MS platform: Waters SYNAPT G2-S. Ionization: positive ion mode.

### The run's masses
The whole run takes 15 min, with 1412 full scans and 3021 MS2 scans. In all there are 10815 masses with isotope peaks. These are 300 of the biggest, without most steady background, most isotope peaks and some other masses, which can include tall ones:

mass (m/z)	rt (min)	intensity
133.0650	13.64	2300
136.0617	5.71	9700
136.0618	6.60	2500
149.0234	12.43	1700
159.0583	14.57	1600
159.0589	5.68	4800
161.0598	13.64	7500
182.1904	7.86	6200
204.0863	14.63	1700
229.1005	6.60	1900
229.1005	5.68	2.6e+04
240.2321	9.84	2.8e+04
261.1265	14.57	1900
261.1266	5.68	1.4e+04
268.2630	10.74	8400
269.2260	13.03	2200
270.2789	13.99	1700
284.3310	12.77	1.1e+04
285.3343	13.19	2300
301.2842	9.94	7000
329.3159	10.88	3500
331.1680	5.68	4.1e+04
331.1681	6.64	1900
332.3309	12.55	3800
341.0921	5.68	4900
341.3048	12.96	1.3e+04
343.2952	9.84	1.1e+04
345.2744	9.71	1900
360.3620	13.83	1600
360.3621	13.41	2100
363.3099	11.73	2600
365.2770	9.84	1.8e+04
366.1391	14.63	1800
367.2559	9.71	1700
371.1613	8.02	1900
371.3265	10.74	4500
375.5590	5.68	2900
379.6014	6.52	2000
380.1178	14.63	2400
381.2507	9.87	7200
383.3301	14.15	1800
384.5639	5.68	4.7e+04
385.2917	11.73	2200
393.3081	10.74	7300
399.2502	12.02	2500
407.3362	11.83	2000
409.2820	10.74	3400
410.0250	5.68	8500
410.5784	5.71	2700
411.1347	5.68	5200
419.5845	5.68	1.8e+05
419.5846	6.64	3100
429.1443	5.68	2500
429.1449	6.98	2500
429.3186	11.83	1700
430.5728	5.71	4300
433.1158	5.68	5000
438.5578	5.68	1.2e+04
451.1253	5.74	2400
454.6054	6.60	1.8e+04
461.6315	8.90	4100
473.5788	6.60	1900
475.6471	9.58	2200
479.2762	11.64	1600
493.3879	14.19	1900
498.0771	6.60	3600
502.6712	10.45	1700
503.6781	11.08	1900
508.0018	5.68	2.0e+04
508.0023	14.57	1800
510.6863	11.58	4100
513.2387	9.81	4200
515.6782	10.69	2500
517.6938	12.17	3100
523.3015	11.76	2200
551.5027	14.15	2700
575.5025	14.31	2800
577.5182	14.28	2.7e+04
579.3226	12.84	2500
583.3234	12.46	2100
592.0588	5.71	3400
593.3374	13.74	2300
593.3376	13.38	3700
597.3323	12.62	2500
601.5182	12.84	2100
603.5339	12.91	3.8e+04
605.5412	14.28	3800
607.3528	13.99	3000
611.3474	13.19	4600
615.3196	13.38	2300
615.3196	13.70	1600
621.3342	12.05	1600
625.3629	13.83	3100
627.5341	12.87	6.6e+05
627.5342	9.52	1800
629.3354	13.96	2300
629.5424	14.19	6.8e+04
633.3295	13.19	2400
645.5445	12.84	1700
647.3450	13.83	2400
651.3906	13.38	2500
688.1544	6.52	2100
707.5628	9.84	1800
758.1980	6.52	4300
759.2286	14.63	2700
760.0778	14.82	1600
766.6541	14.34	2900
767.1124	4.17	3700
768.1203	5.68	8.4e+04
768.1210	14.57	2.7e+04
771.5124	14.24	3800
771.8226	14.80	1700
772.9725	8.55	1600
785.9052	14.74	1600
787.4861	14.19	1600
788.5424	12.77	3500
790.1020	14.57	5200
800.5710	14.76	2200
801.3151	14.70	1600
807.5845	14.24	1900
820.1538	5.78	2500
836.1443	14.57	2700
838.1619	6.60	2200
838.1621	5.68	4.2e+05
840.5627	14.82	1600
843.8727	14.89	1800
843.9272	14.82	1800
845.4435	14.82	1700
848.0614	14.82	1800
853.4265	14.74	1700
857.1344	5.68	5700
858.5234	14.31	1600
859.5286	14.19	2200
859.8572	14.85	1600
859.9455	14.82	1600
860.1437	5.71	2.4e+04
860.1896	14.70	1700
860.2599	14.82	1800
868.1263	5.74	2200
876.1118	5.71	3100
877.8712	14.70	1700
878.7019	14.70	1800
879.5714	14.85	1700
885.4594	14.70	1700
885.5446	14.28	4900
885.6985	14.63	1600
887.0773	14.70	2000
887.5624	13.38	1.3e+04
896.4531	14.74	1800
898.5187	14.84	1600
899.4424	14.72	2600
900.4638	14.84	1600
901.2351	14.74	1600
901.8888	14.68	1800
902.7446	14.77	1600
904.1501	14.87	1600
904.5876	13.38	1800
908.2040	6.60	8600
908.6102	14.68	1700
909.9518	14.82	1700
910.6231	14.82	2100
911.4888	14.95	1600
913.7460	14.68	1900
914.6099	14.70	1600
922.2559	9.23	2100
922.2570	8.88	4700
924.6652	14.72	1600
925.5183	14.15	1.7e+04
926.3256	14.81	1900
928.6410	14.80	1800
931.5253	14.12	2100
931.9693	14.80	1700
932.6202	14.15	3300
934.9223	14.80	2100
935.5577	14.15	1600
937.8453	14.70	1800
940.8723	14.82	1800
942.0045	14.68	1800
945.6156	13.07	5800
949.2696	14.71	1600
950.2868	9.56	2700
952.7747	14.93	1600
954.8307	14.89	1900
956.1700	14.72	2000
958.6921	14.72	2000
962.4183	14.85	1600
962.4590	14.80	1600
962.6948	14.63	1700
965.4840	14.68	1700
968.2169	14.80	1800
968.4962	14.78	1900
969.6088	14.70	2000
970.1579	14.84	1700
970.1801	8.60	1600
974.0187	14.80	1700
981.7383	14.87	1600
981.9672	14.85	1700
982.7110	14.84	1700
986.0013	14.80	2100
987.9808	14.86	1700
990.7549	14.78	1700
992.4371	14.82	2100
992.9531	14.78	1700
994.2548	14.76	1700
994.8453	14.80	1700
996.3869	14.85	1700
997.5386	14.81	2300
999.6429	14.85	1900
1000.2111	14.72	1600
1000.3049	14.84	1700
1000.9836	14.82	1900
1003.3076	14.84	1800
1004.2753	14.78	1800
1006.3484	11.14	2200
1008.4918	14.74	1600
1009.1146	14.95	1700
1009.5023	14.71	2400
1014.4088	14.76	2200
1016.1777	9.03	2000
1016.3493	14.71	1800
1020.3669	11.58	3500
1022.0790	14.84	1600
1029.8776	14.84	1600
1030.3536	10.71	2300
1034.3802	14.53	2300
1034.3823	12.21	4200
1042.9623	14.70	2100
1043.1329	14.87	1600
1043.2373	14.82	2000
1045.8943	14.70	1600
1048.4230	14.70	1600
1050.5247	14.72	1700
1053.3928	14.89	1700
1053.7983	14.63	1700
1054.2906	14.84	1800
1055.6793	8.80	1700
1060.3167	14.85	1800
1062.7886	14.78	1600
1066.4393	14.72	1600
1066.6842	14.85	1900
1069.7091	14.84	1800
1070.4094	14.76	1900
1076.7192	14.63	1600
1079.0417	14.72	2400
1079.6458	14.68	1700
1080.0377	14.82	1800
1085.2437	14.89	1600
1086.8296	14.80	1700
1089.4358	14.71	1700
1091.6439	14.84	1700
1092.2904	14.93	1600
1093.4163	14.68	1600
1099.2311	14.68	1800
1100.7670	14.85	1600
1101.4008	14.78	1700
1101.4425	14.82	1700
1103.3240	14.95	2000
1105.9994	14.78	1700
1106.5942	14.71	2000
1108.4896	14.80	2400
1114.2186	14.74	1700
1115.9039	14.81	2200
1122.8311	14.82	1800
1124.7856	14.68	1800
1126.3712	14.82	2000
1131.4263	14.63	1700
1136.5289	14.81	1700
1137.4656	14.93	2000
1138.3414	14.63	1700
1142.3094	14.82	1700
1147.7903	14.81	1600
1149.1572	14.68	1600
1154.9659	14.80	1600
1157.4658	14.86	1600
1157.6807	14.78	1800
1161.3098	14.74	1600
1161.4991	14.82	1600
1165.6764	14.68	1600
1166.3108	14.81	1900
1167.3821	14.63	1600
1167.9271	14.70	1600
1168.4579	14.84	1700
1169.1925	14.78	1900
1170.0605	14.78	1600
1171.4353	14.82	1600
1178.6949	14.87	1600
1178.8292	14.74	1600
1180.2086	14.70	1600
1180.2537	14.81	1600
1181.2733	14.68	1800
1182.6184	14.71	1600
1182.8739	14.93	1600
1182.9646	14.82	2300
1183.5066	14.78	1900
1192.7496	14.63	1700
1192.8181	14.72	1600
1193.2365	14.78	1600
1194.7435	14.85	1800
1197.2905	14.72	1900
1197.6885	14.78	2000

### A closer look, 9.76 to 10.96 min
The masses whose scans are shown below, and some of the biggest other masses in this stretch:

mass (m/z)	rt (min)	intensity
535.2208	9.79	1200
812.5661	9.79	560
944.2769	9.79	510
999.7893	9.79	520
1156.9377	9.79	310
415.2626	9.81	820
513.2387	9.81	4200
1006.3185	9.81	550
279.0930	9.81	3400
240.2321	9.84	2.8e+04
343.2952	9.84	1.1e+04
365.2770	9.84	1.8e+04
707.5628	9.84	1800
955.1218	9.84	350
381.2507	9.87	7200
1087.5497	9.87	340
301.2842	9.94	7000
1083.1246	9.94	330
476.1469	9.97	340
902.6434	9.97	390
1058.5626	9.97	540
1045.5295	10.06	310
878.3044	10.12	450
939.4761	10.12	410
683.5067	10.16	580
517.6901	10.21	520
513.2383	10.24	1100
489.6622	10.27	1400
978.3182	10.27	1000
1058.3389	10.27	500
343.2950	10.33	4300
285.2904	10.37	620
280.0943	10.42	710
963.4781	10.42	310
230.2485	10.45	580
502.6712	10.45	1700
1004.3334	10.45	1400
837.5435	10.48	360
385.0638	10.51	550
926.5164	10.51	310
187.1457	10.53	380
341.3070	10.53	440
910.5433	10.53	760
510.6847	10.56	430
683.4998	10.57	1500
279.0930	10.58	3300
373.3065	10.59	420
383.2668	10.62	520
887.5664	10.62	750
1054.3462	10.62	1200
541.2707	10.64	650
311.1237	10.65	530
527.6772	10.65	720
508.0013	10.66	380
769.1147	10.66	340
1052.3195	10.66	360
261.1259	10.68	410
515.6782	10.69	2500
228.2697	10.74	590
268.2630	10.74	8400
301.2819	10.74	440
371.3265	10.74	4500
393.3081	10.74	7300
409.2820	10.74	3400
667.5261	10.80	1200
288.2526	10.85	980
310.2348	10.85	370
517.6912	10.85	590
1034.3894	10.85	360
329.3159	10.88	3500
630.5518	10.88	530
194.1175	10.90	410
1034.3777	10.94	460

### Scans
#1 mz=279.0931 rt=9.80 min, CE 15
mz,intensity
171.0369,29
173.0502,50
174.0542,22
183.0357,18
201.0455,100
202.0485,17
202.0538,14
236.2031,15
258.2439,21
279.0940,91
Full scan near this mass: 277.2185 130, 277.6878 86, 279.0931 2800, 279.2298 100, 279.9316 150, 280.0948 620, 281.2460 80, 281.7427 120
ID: [M+H]+ of C18H15OP; best candidate, uncertain: Triphenylphosphine oxide, O=P(c1ccccc1)(c1ccccc1)c1ccccc1. Class: Benzene and substituted derivatives.
Chance of each structure for C18H15OP [M+H]+:
Triphenylphosphine oxide, O=P(c1ccccc1)(c1ccccc1)c1ccccc1 (0.61)
not listed (0.39)
Fragment ions:
279.0940: C18H16OP+ precursor
201.0455: C12H10OP+ (loss of C6H6)

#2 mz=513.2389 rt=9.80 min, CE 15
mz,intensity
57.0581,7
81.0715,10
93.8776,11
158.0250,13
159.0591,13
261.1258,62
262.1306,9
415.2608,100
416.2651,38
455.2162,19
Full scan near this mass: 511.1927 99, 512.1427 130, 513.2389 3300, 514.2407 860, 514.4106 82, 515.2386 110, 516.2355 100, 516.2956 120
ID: [M+H]+ of C21H41N2O8PS, probably decanoyl-4'-phosphopantetheine, CCCCCCCCCC(=O)SCCNC(=O)CCNC(=O)C(O)C(C)(C)COP(=O)(O)O.
Chance of each structure for C21H41N2O8PS [M+H]+:
decanoyl-4'-phosphopantetheine, CCCCCCCCCC(=O)SCCNC(=O)CCNC(=O)C(O)C(C)(C)COP(=O)(O)O (0.71)
not listed (0.29)
Fragment ions:
455.2162: C20H40O7PS+ (loss of CH2N2O)
415.2608: C21H39N2O4S+ (*CC(C)(C)C(O)C(=O)NCCC(=O)NCCSC(=O)CCCCCCCCC)
159.0591: C6H11N2OS+
158.0250: C6H8NO2S+

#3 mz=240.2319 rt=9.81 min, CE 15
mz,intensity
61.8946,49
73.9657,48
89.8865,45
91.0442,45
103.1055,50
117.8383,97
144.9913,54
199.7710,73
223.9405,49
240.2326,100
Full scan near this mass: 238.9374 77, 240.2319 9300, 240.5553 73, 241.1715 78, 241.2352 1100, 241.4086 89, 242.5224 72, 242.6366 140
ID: Composition C15H30NO+; not identified further. May be an in-source fragment. Much of the strong signal is not assigned to this ion.

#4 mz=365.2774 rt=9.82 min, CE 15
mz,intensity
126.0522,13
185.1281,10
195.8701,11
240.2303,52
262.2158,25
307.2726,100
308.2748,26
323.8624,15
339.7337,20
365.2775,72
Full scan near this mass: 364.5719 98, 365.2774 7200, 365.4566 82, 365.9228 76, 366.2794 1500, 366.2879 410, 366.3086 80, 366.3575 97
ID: Tentatively Lauramidopropyl betaine, CCCCCCCCCCCC(=O)NCCC[N+](C)(C)CC(=O)[O-] or a related isomer (C19H38N2O3, [M+Na]+). A better scan would help confirm this.
Fragment ions:
365.2775: C19H38N2NaO3+ precursor
240.2303: C15H30NO+
126.0522: C4H9NNaO2+

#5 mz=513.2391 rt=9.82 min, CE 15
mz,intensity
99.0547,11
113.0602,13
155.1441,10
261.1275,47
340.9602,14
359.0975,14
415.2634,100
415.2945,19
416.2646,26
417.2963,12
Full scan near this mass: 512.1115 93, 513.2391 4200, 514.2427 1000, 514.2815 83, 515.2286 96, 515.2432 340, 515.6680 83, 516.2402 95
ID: [M+H]+ of C21H41N2O8PS, probably decanoyl-4'-phosphopantetheine, CCCCCCCCCC(=O)SCCNC(=O)CCNC(=O)C(O)C(C)(C)COP(=O)(O)O.
Chance of each structure for C21H41N2O8PS [M+H]+:
decanoyl-4'-phosphopantetheine, CCCCCCCCCC(=O)SCCNC(=O)CCNC(=O)C(O)C(C)(C)COP(=O)(O)O (0.71)
not listed (0.29)
Fragment ions:
415.2634: C21H39N2O4S+ (*CC(C)(C)C(O)C(=O)NCCC(=O)NCCSC(=O)CCCCCCCCC)
155.1441: C10H19O+ (*C(=O)CCCCCCCCC)
113.0602: C6H9O2+
99.0547: C4H7N2O+

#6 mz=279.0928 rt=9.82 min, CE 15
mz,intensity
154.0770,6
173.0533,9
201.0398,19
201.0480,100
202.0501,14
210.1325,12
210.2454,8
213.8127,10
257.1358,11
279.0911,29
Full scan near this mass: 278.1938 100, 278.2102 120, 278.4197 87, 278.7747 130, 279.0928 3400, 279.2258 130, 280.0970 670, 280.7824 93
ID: Composition C18H16OP+; not identified further. A better scan would help confirm this.

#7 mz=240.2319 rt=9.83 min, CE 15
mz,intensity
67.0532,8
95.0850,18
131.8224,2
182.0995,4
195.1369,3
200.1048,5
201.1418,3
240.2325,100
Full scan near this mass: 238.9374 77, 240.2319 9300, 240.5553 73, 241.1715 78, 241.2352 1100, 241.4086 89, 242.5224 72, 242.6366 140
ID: Elutes with scan 4, whose fragments include this mass, so it may be a piece broken off in the ion source. Going by this scan only: Best ion formula, uncertain: C15H30NO+. May be an in-source fragment.
Fragment ions:
240.2325: C15H30NO+ precursor
95.0850: C7H11+
67.0532: C5H7+

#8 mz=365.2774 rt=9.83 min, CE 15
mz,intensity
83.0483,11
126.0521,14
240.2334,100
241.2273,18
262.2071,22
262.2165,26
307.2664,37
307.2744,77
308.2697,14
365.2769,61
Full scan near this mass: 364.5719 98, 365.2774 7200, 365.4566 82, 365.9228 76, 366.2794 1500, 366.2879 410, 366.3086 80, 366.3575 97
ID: [M+Na]+ of C19H38N2O3; probably Lauramidopropyl betaine, CCCCCCCCCCCC(=O)NCCC[N+](C)(C)CC(=O)[O-] or a near isomer. Class: Carboxylic acids and derivatives. This ion alone may not settle the call.
Fragment ions:
365.2769: C19H38N2NaO3+ precursor
262.2165: C17H28NO+
241.2273: C14H29N2O+
240.2334: C15H30NO+
126.0521: C4H9NNaO2+

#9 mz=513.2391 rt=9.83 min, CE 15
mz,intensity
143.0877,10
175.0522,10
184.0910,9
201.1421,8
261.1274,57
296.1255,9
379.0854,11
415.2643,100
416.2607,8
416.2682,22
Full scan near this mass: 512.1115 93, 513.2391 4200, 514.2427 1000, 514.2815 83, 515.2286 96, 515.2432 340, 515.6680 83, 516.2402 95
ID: [M+H]+ of C21H41N2O8PS, probably decanoyl-4'-phosphopantetheine, CCCCCCCCCC(=O)SCCNC(=O)CCNC(=O)C(O)C(C)(C)COP(=O)(O)O.
Chance of each structure for C21H41N2O8PS [M+H]+:
decanoyl-4'-phosphopantetheine, CCCCCCCCCC(=O)SCCNC(=O)CCNC(=O)C(O)C(C)(C)COP(=O)(O)O (0.81)
not listed (0.19)
Fragment ions:
415.2643: C21H39N2O4S+ (*CC(C)(C)C(O)C(=O)NCCC(=O)NCCSC(=O)CCCCCCCCC)
296.1255: C11H23NO6P+
201.1421: C10H21N2S+
143.0877: C8H15S+

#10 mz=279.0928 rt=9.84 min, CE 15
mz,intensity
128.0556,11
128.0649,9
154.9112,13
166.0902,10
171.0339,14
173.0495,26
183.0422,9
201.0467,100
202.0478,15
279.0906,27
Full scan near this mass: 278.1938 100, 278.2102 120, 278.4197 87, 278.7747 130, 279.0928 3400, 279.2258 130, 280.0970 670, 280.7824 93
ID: [M+H]+ of C18H15OP, probably Triphenylphosphine oxide, O=P(c1ccccc1)(c1ccccc1)c1ccccc1. Class: Benzene and substituted derivatives.
Chance of each structure for C18H15OP [M+H]+:
Triphenylphosphine oxide, O=P(c1ccccc1)(c1ccccc1)c1ccccc1 (0.72)
not listed (0.28)
Fragment ions:
279.0906: C18H16OP+ precursor
201.0467: C12H10OP+ (*P(=O)(c1ccccc1)c1ccccc1)

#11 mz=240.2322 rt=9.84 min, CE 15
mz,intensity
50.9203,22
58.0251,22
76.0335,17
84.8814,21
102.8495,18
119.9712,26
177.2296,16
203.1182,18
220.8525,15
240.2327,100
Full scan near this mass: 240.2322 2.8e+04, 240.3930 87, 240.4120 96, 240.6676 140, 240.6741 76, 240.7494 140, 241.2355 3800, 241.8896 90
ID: Elutes with scan 8, which has this ion among its fragments, so it may be a piece formed before the scan. Going by this scan only: Composition C15H30NO+; not identified further. May be an in-source fragment. Much of the strong signal is not assigned to this ion.

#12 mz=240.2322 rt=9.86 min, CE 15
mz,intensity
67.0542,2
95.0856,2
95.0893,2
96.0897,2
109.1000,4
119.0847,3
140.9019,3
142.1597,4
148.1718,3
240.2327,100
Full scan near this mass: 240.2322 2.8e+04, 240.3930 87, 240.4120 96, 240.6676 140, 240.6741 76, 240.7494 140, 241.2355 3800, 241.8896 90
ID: Appears at about the same time as scan 8, which has this ion among its fragments, so it may be a piece formed before the scan. Going by this scan only: Best ion formula, uncertain: C15H30NO+. May be an in-source fragment.
Fragment ions:
240.2327: C15H30NO+ precursor
142.1597: C9H20N+ (loss of C6H10O)
119.0847: C9H11+
109.1000: C8H13+
95.0856: C7H11+
67.0542: C5H7+

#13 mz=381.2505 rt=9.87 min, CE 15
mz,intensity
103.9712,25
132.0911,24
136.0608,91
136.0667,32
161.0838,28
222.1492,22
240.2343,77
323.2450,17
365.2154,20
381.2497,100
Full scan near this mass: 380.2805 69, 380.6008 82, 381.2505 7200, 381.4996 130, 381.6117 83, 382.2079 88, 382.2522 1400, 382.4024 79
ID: Comes out with scan 8, and together they fit one molecule, C19H38N2O3, as [M+Na]+ there and [M+K]+ here. That would make the ion C19H38KN2O3+.

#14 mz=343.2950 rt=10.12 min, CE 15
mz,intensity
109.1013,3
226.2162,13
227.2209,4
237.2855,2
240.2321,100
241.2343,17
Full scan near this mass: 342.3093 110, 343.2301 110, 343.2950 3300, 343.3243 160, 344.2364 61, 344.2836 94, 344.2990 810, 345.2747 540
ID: This mass peaks at the same time as that of scan 8, and together they fit one molecule, C19H38N2O3, as [M+Na]+ there and [M+H]+ here. So this ion is probably C19H39N2O3+.
Fragment ions:
240.2321: C15H30NO+
226.2162: C14H28NO+

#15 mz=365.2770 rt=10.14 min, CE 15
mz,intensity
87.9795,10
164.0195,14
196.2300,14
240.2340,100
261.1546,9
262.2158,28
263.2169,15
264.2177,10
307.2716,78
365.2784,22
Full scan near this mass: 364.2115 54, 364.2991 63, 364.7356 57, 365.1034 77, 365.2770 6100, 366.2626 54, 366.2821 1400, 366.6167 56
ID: Lauramidopropyl betaine, CCCCCCCCCCCC(=O)NCCC[N+](C)(C)CC(=O)[O-] or a close isomer (C19H38N2O3, [M+Na]+). Class: Carboxylic acids and derivatives.
Fragment ions:
365.2784: C19H38N2NaO3+ precursor
240.2340: C15H30NO+

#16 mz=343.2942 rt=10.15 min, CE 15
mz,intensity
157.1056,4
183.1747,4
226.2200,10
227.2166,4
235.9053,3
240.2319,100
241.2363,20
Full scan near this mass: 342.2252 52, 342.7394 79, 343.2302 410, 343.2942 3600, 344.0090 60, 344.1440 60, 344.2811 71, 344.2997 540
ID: This mass peaks at the same time as that of scan 8, and together they fit one molecule, C19H38N2O3, as [M+Na]+ there and [M+H]+ here. That would make the ion C19H39N2O3+.
Fragment ions:
240.2319: C15H30NO+
183.1747: C12H23O+

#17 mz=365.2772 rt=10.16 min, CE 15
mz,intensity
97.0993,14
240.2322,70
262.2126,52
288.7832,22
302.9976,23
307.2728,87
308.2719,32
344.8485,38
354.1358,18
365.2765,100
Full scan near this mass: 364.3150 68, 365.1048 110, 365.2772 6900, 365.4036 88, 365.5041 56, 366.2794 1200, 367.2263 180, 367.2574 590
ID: Lauramidopropyl betaine, CCCCCCCCCCCC(=O)NCCC[N+](C)(C)CC(=O)[O-] or a close isomer (C19H38N2O3, [M+Na]+).
Fragment ions:
365.2765: C19H38N2NaO3+ precursor
240.2322: C15H30NO+
97.0993: C7H13+

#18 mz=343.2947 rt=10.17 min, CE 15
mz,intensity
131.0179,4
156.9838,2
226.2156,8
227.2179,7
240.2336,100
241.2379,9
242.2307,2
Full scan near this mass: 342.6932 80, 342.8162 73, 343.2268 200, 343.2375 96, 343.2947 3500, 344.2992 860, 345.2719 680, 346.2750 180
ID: This mass peaks at the same time as that of scan 8, and the two masses fit one molecule, C19H38N2O3, as [M+Na]+ there and [M+H]+ here. The ion is then C19H39N2O3+.
Fragment ions:
240.2336: C15H30NO+
226.2156: C14H28NO+

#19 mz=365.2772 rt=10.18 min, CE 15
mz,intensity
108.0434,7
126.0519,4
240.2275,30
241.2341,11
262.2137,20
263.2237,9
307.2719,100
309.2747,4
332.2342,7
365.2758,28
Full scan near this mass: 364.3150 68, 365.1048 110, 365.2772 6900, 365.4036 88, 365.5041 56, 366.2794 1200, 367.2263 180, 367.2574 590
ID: Lauramidopropyl betaine, CCCCCCCCCCCC(=O)NCCC[N+](C)(C)CC(=O)[O-] or a close isomer (C19H38N2O3, [M+Na]+). Class: Carboxylic acids and derivatives.
Fragment ions:
365.2758: C19H38N2NaO3+ precursor
126.0519: C4H9NNaO2+

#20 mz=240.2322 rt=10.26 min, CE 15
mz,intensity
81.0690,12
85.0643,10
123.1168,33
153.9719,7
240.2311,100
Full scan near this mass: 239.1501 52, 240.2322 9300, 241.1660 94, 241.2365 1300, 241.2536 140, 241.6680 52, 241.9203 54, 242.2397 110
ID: This mass peaks at the same time as that of scan 8, whose fragments include this mass, so it may be a piece formed before the scan. Going by this scan only: Composition C15H30NO+; not identified further. May be an in-source fragment.
Fragment ions:
240.2311: C15H30NO+ precursor
123.1168: C9H15+
85.0643: C5H9O+
81.0690: C6H9+

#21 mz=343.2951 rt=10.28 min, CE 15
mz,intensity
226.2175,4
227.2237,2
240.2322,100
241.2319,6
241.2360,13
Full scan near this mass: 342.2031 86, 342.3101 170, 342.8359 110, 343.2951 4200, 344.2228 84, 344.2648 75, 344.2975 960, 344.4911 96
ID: This mass peaks at the same time as that of scan 8, and together they fit one molecule, C19H38N2O3, as [M+Na]+ there and [M+H]+ here. So this ion is probably C19H39N2O3+.
Fragment ions:
240.2322: C15H30NO+
226.2175: C14H28NO+

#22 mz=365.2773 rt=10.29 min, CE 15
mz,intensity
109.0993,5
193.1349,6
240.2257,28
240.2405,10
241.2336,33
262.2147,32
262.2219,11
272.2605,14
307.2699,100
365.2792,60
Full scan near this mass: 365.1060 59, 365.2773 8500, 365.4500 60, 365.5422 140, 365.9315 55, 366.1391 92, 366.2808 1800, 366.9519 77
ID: Lauramidopropyl betaine, CCCCCCCCCCCC(=O)NCCC[N+](C)(C)CC(=O)[O-] or a close isomer (C19H38N2O3, [M+Na]+). Class: Carboxylic acids and derivatives.
Fragment ions:
365.2792: C19H38N2NaO3+ precursor
272.2605: C16H34NO2+ (loss of C3H4NNaO)
193.1349: C11H17N2O+

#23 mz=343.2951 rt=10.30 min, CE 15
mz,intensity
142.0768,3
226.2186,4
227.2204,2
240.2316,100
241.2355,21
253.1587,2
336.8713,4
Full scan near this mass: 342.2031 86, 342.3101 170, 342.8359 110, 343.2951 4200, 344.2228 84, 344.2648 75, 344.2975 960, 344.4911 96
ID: Composition C19H39N2O3+; not identified further. Class: Carboxylic acids and derivatives.
Fragment ions:
240.2316: C15H30NO+

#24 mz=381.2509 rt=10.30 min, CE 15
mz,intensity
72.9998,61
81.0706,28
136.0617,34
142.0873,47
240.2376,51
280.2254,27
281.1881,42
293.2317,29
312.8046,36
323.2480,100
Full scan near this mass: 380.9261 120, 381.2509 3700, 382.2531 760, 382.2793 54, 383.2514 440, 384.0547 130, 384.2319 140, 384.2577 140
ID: This mass peaks at the same time as that of scan 8, and together they fit one molecule, C19H38N2O3, as [M+Na]+ there and [M+K]+ here. Lauramidopropyl betaine, CCCCCCCCCCCC(=O)NCCC[N+](C)(C)CC(=O)[O-] or a close isomer (C19H38N2O3, [M+K]+). Class: Carboxylic acids and derivatives. This ion alone may not settle the call.
Fragment ions:
323.2480: C17H36KN2O+ (loss of C2H2O2)
293.2317: C16H34KN2+ (loss of C3H4O3)
281.1881: C15H30KO2+
280.2254: C17H30NO2+
142.0873: C7H12NO2+
81.0706: C6H9+

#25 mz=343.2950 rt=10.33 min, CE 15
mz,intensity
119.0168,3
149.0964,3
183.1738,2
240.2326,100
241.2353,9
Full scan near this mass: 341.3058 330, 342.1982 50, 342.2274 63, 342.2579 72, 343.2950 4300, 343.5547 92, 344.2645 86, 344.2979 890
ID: Composition C19H39N2O3+; not identified further. Class: Carboxylic acids and derivatives.
Fragment ions:
240.2326: C15H30NO+

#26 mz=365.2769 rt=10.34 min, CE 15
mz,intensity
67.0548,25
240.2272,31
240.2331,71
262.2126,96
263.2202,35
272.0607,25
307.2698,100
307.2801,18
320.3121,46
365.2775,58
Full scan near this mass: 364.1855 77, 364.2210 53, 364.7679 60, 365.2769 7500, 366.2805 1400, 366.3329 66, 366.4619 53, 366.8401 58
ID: Lauramidopropyl betaine, CCCCCCCCCCCC(=O)NCCC[N+](C)(C)CC(=O)[O-] or a close isomer (C19H38N2O3, [M+Na]+).
Fragment ions:
365.2775: C19H38N2NaO3+ precursor
240.2331: C15H30NO+
67.0548: C5H7+

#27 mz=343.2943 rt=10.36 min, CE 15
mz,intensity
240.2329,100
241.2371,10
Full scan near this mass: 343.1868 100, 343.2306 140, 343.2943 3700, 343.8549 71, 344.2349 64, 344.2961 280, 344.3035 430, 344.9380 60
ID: Composition C19H39N2O3+; not identified further. Class: Carboxylic acids and derivatives.
Fragment ions:
240.2329: C15H30NO+

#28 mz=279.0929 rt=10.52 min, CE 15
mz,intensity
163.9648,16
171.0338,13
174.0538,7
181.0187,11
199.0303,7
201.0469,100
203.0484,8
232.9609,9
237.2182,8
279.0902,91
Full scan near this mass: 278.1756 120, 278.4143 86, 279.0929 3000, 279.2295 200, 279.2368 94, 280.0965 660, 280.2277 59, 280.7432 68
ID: Best structure, with high confidence: Triphenylphosphine oxide, O=P(c1ccccc1)(c1ccccc1)c1ccccc1 (C18H15OP, [M+H]+). Class: Benzene and substituted derivatives.
Chance of each structure for C18H15OP [M+H]+:
Triphenylphosphine oxide, O=P(c1ccccc1)(c1ccccc1)c1ccccc1 (0.97)
not listed (0.03)
Fragment ions:
279.0902: C18H16OP+ precursor
201.0469: C12H10OP+ (*P(=O)(c1ccccc1)c1ccccc1)
199.0303: C12H8OP+ (loss of C6H8)

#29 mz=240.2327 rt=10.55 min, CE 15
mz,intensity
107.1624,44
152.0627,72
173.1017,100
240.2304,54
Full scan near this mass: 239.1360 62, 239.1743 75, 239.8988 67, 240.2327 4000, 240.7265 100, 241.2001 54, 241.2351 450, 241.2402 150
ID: This mass peaks at the same time as that of scan 8, which has this ion among its fragments, so it may be a piece formed before the scan. Without that clue: Best ion formula, uncertain: C15H30NO+. May be an in-source fragment. Much of the strong signal is not assigned to this ion.

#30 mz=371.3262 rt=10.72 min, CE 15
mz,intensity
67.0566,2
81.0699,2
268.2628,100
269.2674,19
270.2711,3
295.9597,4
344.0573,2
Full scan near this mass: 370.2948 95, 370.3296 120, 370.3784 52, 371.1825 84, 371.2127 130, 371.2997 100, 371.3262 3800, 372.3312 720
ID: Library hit: Myristamidopropyl betaine; C21H43N2O3; [M]+; CCCCCCCCCCCCCC(=O)NCCC[N+](C)(C)CC(=O)O. Branching and double-bond position are not determined by this spectrum.
Fragment ions:
268.2628: C17H34NO+
81.0699: C6H9+

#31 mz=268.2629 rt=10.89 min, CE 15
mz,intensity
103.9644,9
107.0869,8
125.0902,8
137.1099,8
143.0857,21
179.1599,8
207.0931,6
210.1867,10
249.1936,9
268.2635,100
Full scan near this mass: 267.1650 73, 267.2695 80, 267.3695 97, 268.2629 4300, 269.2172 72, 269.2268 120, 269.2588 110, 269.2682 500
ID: Appears at about the same time as scan 30, whose fragments include this mass, so it may be a piece formed before the scan. From this scan alone: Best ion formula, uncertain: C17H34NO+. A better scan would help confirm this.

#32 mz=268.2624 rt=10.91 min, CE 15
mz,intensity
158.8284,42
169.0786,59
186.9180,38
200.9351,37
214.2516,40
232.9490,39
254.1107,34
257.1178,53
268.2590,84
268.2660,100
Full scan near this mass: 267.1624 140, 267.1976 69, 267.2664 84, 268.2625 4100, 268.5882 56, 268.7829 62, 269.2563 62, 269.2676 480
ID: Elutes with scan 30, which has this ion among its fragments, so it may be a piece formed before the scan. Going by this scan only: Best ion formula, uncertain: C17H34NO+. A better scan would help confirm this. Much of the strong signal is not assigned to this ion.

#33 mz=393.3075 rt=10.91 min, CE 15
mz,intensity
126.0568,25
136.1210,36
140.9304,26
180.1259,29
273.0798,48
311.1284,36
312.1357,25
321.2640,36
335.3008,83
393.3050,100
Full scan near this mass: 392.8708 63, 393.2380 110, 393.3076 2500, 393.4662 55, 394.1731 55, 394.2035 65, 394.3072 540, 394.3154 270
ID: Best ion formula, uncertain: C21H42N2NaO3+. This ion alone may not settle the call.

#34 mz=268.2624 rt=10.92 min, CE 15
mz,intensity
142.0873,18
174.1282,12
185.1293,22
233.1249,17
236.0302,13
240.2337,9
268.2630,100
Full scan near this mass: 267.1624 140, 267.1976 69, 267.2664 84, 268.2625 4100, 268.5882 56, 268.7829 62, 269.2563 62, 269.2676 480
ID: This mass peaks at the same time as that of scan 30, whose fragments include this mass, so it may be a piece formed before the scan. Going by this scan only: Best ion formula, uncertain: C17H34NO+. A better scan would help confirm this.

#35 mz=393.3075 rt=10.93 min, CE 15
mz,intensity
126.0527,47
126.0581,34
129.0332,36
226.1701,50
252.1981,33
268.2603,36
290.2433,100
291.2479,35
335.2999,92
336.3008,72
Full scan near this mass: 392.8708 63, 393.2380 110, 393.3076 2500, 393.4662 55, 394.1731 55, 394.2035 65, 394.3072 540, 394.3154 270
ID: [M+Na]+ of C21H42N2O3; probably Myristamidopropyl betaine, CCCCCCCCCCCCCC(=O)NCCC[N+](C)(C)CC(=O)[O-] or a near isomer. This ion alone may not settle the call.
Fragment ions:
335.2999: C19H40N2NaO+ (loss of C2H2O2)
268.2603: C17H34NO+

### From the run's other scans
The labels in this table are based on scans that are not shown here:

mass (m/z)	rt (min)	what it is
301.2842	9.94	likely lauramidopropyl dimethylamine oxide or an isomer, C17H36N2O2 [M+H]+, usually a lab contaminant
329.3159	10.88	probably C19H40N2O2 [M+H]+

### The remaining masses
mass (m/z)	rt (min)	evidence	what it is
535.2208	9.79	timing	probably [M+Na]+ of the molecule that gives 513.2387 (likely decanoyl-4'-phosphopantetheine)
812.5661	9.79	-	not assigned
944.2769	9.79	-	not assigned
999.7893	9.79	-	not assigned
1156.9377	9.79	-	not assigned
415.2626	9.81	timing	probably an in-source fragment of the molecule that gives 513.2387 (likely decanoyl-4'-phosphopantetheine)
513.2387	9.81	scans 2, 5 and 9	likely decanoyl-4'-phosphopantetheine, C21H41N2O8PS [M+H]+
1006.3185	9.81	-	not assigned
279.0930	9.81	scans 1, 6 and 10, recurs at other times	likely Triphenylphosphine oxide, C18H15OP [M+H]+, usually a lab contaminant (perhaps background, or a peak's tail)
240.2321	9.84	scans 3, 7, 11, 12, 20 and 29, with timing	C15H30NO+, probably an in-source fragment of the molecule that gives 365.2770 (likely Lauramidopropyl betaine or an isomer), usually a lab contaminant
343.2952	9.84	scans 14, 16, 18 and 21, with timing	probably [M+H]+ of the molecule that gives 365.2770 (likely Lauramidopropyl betaine or an isomer), usually a lab contaminant
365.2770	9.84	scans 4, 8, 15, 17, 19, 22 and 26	likely Lauramidopropyl betaine or an isomer, C19H38N2O3 [M+Na]+, usually a lab contaminant
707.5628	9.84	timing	probably [2M+Na]+ of the molecule that gives 365.2770 (likely Lauramidopropyl betaine or an isomer), usually a lab contaminant
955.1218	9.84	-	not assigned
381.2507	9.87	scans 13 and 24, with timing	probably [M+K]+ of the molecule that gives 365.2770 (likely Lauramidopropyl betaine or an isomer), usually a lab contaminant
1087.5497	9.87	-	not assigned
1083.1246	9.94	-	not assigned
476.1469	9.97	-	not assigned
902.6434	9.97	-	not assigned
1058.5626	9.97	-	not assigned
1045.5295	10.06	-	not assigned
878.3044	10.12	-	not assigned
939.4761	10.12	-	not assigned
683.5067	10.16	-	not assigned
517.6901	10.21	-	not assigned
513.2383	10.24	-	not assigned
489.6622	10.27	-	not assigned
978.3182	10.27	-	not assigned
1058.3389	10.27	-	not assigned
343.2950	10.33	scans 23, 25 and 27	C19H39N2O3+
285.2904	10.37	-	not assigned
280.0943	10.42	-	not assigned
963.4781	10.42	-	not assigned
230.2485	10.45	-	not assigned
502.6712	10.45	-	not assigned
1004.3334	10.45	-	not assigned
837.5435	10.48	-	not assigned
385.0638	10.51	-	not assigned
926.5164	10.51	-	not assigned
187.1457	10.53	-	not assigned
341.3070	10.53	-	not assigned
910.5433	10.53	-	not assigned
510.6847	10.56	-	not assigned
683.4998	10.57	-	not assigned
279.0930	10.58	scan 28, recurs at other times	Triphenylphosphine oxide, C18H15OP [M+H]+, usually a lab contaminant (perhaps background, or a peak's tail)
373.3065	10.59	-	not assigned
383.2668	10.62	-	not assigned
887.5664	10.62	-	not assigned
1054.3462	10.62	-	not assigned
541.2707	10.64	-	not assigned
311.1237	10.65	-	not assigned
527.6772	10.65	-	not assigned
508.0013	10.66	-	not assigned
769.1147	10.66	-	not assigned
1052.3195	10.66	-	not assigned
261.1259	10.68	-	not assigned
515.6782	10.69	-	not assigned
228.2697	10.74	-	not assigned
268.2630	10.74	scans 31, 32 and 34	tentatively C17H34NO+
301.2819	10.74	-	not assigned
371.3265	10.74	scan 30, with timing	putatively Myristamidopropyl betaine or an isomer, C21H43N2O3 [M]+, usually a lab contaminant, though it may just be [M+H]+ of the molecule that gives 393.3081 (likely Myristamidopropyl betaine or an isomer), usually a lab contaminant
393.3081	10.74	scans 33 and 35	likely Myristamidopropyl betaine or an isomer, C21H42N2O3 [M+Na]+, usually a lab contaminant
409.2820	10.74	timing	probably [M+K]+ of the molecule that gives 393.3081 (likely Myristamidopropyl betaine or an isomer), usually a lab contaminant
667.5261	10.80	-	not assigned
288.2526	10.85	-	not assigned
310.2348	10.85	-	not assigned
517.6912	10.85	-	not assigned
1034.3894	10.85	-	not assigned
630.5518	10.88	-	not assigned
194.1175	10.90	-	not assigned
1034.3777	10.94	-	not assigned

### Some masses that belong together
- At 9.81 min, 3 masses probably come from one molecule, likely decanoyl-4'-phosphopantetheine (C21H41N2O8PS): 513.2387 [M+H]+, 535.2208 [M+Na]+ and 415.2626 fragment.
- At 9.84 min, 5 masses probably come from one molecule, likely Lauramidopropyl betaine or an isomer (C19H38N2O3), usually a lab contaminant: 365.2770 [M+Na]+, 343.2952 [M+H]+, 381.2507 [M+K]+, 707.5628 [2M+Na]+ and 240.2321 fragment.
- At 10.74 min, 2 masses probably come from one molecule, likely Myristamidopropyl betaine or an isomer (C21H42N2O3), usually a lab contaminant: 393.3081 [M+Na]+ and 409.2820 [M+K]+.